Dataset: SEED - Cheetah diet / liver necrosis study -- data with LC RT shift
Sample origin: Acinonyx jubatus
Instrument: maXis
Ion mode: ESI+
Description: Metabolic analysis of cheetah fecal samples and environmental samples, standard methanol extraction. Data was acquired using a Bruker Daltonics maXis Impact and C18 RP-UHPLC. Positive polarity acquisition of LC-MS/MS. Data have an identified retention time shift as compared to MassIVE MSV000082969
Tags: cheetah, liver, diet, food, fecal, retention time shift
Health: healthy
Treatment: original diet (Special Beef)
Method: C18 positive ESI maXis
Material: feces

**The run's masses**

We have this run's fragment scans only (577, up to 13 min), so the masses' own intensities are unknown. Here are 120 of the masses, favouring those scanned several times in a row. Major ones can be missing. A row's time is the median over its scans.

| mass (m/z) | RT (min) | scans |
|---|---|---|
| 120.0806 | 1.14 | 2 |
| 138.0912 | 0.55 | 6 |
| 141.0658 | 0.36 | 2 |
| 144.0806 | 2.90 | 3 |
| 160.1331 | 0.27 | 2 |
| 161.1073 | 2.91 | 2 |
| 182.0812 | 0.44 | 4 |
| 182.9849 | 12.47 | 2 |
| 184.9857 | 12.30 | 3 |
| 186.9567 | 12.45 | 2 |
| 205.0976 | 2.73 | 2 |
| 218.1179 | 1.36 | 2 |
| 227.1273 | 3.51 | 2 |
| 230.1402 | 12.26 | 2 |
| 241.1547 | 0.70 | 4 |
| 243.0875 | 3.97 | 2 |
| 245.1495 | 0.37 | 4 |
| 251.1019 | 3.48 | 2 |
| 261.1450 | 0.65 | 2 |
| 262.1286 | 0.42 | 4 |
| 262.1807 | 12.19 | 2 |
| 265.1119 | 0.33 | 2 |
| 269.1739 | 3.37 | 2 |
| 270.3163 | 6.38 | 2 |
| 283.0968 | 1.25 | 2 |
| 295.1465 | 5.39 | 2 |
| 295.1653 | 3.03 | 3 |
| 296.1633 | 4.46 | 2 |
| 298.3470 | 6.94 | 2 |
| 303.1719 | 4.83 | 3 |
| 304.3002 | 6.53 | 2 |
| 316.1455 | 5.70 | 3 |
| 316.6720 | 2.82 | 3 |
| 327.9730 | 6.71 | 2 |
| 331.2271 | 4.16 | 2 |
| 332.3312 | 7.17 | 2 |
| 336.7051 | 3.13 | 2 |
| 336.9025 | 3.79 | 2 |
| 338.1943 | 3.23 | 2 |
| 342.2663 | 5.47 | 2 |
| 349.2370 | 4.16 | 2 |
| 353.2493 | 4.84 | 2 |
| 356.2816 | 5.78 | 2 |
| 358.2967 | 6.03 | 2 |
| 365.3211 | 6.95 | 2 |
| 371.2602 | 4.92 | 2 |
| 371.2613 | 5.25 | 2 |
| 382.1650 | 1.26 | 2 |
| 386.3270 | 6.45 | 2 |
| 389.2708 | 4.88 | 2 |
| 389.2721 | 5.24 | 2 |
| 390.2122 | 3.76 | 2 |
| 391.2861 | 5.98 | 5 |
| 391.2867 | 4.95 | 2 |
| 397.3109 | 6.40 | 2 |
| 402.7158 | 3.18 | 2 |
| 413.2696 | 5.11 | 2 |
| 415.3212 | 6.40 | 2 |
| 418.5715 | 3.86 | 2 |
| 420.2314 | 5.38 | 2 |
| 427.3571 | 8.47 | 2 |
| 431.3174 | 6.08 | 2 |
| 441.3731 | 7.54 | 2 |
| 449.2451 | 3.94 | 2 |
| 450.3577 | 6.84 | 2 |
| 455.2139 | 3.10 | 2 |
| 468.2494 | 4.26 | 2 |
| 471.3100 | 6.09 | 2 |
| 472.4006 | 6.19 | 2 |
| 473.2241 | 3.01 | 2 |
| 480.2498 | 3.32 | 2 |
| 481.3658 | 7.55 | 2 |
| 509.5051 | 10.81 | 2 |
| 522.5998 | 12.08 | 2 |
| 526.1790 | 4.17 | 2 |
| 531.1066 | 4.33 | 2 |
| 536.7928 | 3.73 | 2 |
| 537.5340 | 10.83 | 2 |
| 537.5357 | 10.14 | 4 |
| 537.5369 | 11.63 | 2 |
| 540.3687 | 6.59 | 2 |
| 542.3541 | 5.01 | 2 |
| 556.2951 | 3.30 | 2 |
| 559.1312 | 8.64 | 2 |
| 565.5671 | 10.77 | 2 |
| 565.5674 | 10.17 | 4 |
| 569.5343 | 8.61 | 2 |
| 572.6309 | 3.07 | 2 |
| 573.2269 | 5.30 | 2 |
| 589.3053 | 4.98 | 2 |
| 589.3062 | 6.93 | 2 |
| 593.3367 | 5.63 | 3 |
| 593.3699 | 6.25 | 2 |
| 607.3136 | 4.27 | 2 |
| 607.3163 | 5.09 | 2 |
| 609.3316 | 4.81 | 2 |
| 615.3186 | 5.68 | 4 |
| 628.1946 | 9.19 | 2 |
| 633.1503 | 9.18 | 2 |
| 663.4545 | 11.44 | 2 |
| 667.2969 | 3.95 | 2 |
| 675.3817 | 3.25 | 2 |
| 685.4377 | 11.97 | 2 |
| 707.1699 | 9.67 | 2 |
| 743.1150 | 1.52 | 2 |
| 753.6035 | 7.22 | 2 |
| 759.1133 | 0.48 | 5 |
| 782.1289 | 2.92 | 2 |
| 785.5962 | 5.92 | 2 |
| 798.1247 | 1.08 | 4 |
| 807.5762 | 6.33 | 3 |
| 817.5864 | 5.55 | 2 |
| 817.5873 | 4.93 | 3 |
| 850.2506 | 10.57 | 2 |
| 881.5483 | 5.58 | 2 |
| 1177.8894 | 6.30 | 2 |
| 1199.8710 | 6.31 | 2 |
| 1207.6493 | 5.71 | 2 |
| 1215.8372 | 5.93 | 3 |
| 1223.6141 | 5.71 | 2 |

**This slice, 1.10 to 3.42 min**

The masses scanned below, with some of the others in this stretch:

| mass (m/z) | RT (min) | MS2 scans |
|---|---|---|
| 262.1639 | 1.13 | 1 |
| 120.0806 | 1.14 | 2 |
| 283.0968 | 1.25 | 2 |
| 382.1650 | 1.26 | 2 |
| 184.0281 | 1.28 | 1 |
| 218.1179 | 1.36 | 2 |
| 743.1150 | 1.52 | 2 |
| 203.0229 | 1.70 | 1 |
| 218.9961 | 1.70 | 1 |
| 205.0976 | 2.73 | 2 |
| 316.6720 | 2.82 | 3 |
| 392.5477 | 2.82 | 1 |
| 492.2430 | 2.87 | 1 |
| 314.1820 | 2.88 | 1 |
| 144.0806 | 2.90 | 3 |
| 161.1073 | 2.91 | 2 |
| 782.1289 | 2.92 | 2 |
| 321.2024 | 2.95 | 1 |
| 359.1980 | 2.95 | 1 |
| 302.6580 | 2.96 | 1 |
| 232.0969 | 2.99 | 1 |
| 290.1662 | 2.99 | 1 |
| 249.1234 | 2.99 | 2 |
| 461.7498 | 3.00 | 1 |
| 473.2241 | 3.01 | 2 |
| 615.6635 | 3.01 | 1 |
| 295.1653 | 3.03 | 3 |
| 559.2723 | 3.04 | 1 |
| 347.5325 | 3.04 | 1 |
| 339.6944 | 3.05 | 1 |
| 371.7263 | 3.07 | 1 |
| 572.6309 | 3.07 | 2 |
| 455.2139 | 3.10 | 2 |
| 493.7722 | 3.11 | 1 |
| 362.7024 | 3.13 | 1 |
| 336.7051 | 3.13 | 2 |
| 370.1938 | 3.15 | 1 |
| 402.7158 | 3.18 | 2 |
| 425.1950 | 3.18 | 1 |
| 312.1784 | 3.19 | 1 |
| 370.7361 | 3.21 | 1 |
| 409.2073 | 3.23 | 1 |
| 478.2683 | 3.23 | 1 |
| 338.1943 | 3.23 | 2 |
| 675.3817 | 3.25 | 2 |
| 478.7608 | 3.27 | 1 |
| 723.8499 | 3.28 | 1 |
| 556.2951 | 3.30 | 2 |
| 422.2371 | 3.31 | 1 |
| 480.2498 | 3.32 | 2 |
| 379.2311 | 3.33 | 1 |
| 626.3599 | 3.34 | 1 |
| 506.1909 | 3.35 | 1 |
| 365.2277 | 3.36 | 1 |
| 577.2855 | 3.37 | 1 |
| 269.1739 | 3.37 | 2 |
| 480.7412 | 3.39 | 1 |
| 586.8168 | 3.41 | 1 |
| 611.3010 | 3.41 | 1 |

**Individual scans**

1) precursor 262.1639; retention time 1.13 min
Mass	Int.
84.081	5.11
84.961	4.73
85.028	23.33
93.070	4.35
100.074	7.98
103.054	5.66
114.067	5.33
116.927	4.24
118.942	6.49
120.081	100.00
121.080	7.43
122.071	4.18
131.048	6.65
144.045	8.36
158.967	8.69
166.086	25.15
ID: Tentative composition C12H24NO5+. This scan alone may not settle the call.
Peak formulas, by exact mass:
  m/z 84.081 C5H10N+
  m/z 85.028 C4H5O2+
  m/z 93.070 C7H9+
  m/z 100.074 C5H10NO+
  m/z 103.054 C8H7+
  m/z 120.081 C8H10N+
  m/z 166.086 C9H12NO2+

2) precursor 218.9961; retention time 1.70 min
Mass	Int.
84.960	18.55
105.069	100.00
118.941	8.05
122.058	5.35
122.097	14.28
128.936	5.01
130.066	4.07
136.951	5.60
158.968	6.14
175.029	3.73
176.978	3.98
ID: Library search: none. Ranked ion formulas (unconfirmed): C9H9Cl2O2+ 0.09.

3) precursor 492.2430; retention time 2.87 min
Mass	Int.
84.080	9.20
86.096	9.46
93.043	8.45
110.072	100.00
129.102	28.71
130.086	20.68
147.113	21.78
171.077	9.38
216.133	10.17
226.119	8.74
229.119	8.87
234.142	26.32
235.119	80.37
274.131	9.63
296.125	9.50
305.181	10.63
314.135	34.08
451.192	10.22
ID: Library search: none. No formula scored well. Low-mass fragments fit 86.096 C5H12N+, 84.080 C5H10N+.

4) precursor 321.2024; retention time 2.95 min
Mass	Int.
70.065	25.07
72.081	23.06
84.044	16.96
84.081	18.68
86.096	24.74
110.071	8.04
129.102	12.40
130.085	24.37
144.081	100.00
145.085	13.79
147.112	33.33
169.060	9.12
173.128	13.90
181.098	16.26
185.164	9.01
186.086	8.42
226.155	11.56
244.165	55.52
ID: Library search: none. Ranked ion formulas (unconfirmed): C14H29N2O6+ 0.16. Low-mass fragments fit 144.081 C10H10N+, 86.096 C5H12N+, 84.081 C5H10N+, 84.044 C4H6NO+, 72.081 C4H10N+, 70.065 C4H8N+.

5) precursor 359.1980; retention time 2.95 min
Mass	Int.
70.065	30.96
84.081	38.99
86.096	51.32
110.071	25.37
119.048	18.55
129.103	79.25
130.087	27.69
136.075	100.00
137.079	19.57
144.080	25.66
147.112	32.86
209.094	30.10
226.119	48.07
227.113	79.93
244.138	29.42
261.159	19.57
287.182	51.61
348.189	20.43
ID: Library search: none. No formula scored well. Low-mass fragments fit 86.096 C5H12N+, 84.081 C5H10N+, 70.065 C4H8N+.

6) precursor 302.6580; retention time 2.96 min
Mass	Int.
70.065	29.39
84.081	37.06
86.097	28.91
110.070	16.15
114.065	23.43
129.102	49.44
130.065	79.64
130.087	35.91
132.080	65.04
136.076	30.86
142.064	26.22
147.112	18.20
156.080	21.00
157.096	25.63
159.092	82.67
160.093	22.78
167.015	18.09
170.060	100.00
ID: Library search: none. No formula scored well. Low-mass fragments fit 86.097 C5H12N+, 84.081 C5H10N+, 70.065 C4H8N+.

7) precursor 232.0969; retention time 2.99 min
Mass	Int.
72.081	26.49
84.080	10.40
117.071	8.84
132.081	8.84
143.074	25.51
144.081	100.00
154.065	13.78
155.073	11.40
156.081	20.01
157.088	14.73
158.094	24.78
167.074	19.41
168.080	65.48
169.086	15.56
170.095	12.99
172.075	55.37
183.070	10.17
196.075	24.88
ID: Ion formula C13H14NO3+; adduct and structure open.
Peak formulas, by exact mass:
  m/z 84.080 C5H10N+
  m/z 117.071 C9H9+
  m/z 132.081 C9H10N+
  m/z 144.081 C10H10N+ loss of C3H4O3
  m/z 154.065 C11H8N+ loss of C2H6O3
  m/z 156.081 C11H10N+ loss of C2H4O3
  m/z 168.080 C12H10N+ loss of CH2O2 + H2O
  m/z 170.095 C12H12N+ loss of CH2O3
  m/z 172.075 C11H10NO+ loss of C2H4O2
  m/z 196.075 C13H10NO+ loss of 2 H2O

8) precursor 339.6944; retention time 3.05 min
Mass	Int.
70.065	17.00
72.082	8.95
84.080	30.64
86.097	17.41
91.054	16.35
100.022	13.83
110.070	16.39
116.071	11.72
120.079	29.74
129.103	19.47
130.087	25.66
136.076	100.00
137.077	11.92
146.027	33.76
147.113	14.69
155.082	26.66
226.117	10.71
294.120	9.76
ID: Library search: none. No formula scored well. Low-mass fragments fit 116.071 C5H10NO2+, 86.097 C5H12N+, 84.080 C5H10N+, 72.082 C4H10N+, 70.065 C4H8N+.

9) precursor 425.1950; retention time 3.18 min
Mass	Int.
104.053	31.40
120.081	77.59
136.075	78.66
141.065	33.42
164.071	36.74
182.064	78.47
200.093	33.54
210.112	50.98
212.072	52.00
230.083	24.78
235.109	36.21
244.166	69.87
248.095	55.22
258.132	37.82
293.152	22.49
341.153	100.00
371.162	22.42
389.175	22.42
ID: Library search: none. No formula scored well. Precursor loses 2 H2O to 389.175, 3 H2O to 371.162, C5H8O4 to 293.152.

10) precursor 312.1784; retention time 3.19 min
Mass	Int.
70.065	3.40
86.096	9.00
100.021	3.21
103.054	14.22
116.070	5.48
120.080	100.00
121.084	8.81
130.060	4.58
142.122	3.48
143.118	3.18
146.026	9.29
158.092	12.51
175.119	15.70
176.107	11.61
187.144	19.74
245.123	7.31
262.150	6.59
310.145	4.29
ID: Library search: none. No formula scored well. Low-mass fragments fit 116.070 C5H10NO2+, 86.096 C5H12N+.

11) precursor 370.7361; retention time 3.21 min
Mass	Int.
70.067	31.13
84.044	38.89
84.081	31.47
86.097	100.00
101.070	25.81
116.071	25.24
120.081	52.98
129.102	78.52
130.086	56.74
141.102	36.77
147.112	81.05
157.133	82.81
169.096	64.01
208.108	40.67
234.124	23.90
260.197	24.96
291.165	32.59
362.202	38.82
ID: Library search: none. No formula scored well. Low-mass fragments fit 120.081 C8H10N+, 116.071 C5H10NO2+, 101.070 C4H9N2O+, 86.097 C5H12N+, 84.081 C5H10N+, 70.067 C4H8N+.

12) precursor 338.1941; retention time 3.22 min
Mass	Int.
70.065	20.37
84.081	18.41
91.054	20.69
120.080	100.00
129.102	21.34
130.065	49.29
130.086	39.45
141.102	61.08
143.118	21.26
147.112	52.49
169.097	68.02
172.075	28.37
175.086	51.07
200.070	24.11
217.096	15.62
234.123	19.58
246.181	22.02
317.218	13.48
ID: Tentatively COC(=O)CCC(=O)OCCN1C(C)(C)CC(O)CC1(C)C (C16H29NO5, [M+Na]+). Another ion of the same compound would help confirm this.
Peak formulas, by exact mass:
  m/z 70.065 C4H8N+
  m/z 84.081 C5H10N+
  m/z 91.054 C7H7+
  m/z 120.080 C8H10N+
  m/z 130.065 C9H8N+
  m/z 130.086 C6H12NO2+
  m/z 172.075 C11H10NO+
  m/z 246.181 C14H25NNaO+ loss of C2H4O4

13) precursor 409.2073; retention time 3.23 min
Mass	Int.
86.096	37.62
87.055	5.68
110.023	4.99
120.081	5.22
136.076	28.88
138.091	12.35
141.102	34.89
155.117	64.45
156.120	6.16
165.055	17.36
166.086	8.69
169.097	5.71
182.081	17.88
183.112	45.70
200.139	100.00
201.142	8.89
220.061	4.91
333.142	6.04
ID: [M+H]+ of C19H28N4O6; a weak lead is Asn-Leu-Tyr, CC(C)CC(NC(=O)C(N)CC(N)=O)C(=O)NC(Cc1ccc(O)cc1)C(=O)O or something close to it. Class: Polypeptides.
Peak formulas, by exact mass:
  m/z 86.096 C5H12N+
  m/z 87.055 C3H7N2O+
  m/z 110.023 C5H4NO2+
  m/z 120.081 C8H10N+
  m/z 136.076 C8H10NO+
  m/z 138.091 C8H12NO+
  m/z 141.102 C7H13N2O+
  m/z 155.117 C8H15N2O+
  m/z 165.055 C9H9O3+
  m/z 166.086 C9H12NO2+
  m/z 169.097 C8H13N2O2+
  m/z 182.081 C9H12NO3+
  m/z 183.112 C9H15N2O2+
  m/z 200.139 C9H18N3O2+
  m/z 220.061 C11H10NO4+
  m/z 333.142 C17H21N2O5+ loss of C2H8N2O
Chance of each structure for C19H28N4O6 [M+H]+:
  Asn-Leu-Tyr, CC(C)CC(NC(=O)C(N)CC(N)=O)C(=O)NC(Cc1ccc(O)cc1)C(=O)O (42%)
  Asn-Ile-Tyr, CCC(C)C(NC(=O)C(N)CC(N)=O)C(=O)NC(Cc1ccc(O)cc1)C(=O)O (10%)
  other (48%)

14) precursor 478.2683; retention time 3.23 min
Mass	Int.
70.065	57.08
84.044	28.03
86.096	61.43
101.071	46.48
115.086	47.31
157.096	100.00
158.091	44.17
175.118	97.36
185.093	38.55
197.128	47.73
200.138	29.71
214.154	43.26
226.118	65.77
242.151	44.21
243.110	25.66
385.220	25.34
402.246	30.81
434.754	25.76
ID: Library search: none. No formula scored well. Low-mass fragments fit 115.086 C5H11N2O+, 101.071 C4H9N2O+, 86.096 C5H12N+, 70.065 C4H8N+.

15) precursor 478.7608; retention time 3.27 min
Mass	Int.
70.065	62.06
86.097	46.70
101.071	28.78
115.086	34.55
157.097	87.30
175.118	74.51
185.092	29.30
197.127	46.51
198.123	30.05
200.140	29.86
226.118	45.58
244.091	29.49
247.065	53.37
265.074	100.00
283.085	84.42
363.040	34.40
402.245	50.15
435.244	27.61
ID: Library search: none. No formula scored well. Low-mass fragments fit 115.086 C5H11N2O+, 101.071 C4H9N2O+, 86.097 C5H12N+, 70.065 C4H8N+.

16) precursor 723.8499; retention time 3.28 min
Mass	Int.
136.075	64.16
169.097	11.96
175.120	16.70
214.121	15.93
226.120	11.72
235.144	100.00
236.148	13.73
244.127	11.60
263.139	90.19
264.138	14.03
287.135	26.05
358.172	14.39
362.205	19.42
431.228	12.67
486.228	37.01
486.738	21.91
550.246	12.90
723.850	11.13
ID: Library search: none. No formula scored well.

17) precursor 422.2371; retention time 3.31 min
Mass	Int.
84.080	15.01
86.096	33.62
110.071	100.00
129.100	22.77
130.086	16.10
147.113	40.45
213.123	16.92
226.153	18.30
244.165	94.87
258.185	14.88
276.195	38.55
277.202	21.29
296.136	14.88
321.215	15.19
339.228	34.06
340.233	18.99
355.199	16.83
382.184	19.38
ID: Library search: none. No formula scored well. Low-mass fragments fit 86.096 C5H12N+, 84.080 C5H10N+.

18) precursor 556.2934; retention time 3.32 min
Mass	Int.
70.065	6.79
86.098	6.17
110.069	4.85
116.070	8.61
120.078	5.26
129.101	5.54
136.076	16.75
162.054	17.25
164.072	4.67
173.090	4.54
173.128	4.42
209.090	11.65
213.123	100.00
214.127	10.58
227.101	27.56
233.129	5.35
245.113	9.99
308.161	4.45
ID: Ion C25H42N5O9+, likely [M+H]+ of C25H41N5O9; structure open. This scan alone may not settle the call.
Peak formulas, by exact mass:
  m/z 70.065 C4H8N+
  m/z 86.098 C5H12N+
  m/z 116.070 C5H10NO2+
  m/z 129.101 C6H13N2O+
  m/z 136.076 C8H10NO+
  m/z 162.054 C9H8NO2+
  m/z 164.072 C9H10NO2+
  m/z 173.128 C8H17N2O2+
  m/z 213.123 C10H17N2O3+
  m/z 233.129 C13H17N2O2+
  m/z 245.113 C10H17N2O5+
  m/z 308.161 C15H22N3O4+
Chance of each structure for C25H41N5O9 [M+H]+:
  CC(=O)NC(C(=O)NC(C(=O)NC(C(=O)N1CCCC1C(=O)N1CCCC1C(=O)O)C(C)C)C(C)O)C(C)O (in silico) (19%)
  other (81%)

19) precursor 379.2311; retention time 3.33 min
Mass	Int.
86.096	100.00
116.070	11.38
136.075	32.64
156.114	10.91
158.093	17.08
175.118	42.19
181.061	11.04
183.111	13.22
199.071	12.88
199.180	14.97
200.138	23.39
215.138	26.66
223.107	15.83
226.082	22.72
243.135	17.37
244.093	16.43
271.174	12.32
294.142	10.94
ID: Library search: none. No formula scored well. Low-mass fragments fit 116.070 C5H10NO2+, 86.096 C5H12N+.

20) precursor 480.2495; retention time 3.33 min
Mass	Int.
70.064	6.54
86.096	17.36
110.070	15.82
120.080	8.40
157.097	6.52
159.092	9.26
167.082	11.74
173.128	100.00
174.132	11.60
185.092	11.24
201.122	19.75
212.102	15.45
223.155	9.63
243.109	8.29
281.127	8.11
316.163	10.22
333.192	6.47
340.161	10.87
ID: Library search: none. Ranked ion formulas (unconfirmed): C27H34N3O5+ 0.10. Low-mass fragments fit 86.096 C5H12N+, 70.064 C4H8N+.

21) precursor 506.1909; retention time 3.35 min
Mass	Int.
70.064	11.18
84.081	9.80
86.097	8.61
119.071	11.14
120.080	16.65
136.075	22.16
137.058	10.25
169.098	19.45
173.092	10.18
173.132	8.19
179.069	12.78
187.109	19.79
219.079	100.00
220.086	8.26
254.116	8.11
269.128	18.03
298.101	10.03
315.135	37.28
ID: Probably not a sample metabolite as such: calcium adduct ion, CaC15H38N4O10S+.

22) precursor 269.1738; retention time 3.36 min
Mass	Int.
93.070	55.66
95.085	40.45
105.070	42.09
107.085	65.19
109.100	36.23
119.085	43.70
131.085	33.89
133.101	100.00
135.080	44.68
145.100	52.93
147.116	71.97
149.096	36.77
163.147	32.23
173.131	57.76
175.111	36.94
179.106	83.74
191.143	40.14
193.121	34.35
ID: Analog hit: Verrucarol | CC1=CC2OC3CC(O)C(C)(C2(CO)CC1)C31CO1 | [M+H]+ | delta +2.0157 | +H2. Likely C15H24O4, observed as [M+H]+. The formula is firmer than the structure.
Peak formulas, by exact mass:
  m/z 93.070 C7H9+
  m/z 95.085 C7H11+
  m/z 105.070 C8H9+
  m/z 107.085 C8H11+
  m/z 109.100 C8H13+
  m/z 119.085 C9H11+
  m/z 131.085 C10H11+
  m/z 133.101 C10H13+
  m/z 135.080 C9H11O+
  m/z 145.100 C11H13+
  m/z 147.116 C11H15+
  m/z 149.096 C10H13O+
  m/z 163.147 C12H19+
  m/z 173.131 C13H17+
  m/z 175.111 C12H15O+
  m/z 191.143 C13H19O+ loss of C2H6O3

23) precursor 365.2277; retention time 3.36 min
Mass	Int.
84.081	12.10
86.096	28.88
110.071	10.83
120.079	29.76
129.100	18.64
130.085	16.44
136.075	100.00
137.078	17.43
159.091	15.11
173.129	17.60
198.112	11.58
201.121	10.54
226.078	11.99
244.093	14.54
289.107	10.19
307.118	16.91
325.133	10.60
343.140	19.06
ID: Ion C19H30N3O4+, likely [M+H]+ of C19H29N3O4; structure open. What was isolated is the M+1 isotope of that ion.

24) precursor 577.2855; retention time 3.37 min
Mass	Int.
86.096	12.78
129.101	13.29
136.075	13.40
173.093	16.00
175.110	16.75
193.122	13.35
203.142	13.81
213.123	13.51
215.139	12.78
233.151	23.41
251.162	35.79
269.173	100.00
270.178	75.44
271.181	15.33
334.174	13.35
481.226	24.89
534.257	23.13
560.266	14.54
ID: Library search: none. No formula scored well. Low-mass fragments fit 86.096 C5H12N+.

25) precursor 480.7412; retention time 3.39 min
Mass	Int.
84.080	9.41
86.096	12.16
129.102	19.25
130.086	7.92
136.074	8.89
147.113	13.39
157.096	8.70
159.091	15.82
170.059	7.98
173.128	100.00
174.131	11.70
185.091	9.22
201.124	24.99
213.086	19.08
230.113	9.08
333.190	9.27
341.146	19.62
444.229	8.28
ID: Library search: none. No formula scored well. Low-mass fragments fit 86.096 C5H12N+, 84.080 C5H10N+.

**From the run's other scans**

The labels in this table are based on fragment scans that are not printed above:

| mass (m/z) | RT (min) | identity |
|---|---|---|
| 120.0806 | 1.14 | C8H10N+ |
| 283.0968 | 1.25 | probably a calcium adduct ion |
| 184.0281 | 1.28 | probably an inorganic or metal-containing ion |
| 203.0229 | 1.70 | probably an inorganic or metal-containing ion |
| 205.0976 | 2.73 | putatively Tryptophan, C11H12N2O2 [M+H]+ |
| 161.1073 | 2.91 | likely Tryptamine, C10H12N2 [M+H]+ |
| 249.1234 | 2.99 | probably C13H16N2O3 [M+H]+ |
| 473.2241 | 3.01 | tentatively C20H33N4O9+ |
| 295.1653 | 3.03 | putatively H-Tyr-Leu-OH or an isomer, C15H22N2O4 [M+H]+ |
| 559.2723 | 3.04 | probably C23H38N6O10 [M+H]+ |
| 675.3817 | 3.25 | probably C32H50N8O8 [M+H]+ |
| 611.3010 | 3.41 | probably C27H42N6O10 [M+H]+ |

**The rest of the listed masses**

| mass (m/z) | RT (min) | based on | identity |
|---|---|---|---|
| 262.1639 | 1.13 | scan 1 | tentatively C12H24NO5+ |
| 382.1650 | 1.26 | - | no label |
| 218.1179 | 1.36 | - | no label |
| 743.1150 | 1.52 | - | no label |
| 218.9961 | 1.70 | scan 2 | no label |
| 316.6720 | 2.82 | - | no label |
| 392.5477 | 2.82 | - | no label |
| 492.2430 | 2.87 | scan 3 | no label |
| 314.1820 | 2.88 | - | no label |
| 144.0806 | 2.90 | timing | probably [M+H-NH3]+ of the molecule that gives 161.1073 (likely Tryptamine) |
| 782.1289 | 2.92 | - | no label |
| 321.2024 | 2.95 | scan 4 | no label |
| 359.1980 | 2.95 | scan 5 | no label |
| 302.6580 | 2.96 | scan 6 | no label |
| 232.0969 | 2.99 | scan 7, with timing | probably [M+H-NH3]+ of the molecule that gives 249.1234 (C13H16N2O3) |
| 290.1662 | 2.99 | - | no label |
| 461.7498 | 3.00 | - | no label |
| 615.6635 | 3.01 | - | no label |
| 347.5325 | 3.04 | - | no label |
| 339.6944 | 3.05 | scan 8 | no label |
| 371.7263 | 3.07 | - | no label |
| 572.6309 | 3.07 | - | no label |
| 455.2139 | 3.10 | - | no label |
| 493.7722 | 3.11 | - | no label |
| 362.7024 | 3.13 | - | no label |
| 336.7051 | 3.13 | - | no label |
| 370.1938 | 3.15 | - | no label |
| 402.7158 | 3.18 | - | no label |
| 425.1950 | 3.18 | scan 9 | no label |
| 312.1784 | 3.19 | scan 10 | no label |
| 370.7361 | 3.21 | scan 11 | no label |
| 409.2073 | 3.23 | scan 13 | tentatively Asn-Leu-Tyr or an isomer, C19H28N4O6 [M+H]+ |
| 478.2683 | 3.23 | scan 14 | no label |
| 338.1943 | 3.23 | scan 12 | tentatively COC(=O)CCC(=O)OCCN1C(C)(C)CC(O)CC1(C)C, C16H29NO5 [M+Na]+, usually a lab contaminant |
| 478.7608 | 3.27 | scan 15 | no label |
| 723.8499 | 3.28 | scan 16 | no label |
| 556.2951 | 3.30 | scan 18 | probably C25H41N5O9 [M+H]+ |
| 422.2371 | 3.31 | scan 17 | no label |
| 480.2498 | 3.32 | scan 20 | no label |
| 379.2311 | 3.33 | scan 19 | no label |
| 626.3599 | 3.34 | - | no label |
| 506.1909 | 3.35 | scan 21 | probably a calcium adduct ion |
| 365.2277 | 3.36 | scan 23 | perhaps an isotope peak of C19H30N3O4+ |
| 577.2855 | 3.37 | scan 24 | no label |
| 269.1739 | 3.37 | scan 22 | probably C15H24O4 [M+H]+ |
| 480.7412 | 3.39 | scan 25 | no label |
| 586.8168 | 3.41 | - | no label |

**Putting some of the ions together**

- At 2.91 min, 2 masses probably come from one molecule, likely Tryptamine (C10H12N2): 161.1073 [M+H]+ and 144.0806 [M+H-NH3]+.
- At 2.99 min, 2 masses probably come from one molecule, C13H16N2O3: 249.1234 [M+H]+ and 232.0969 [M+H-NH3]+.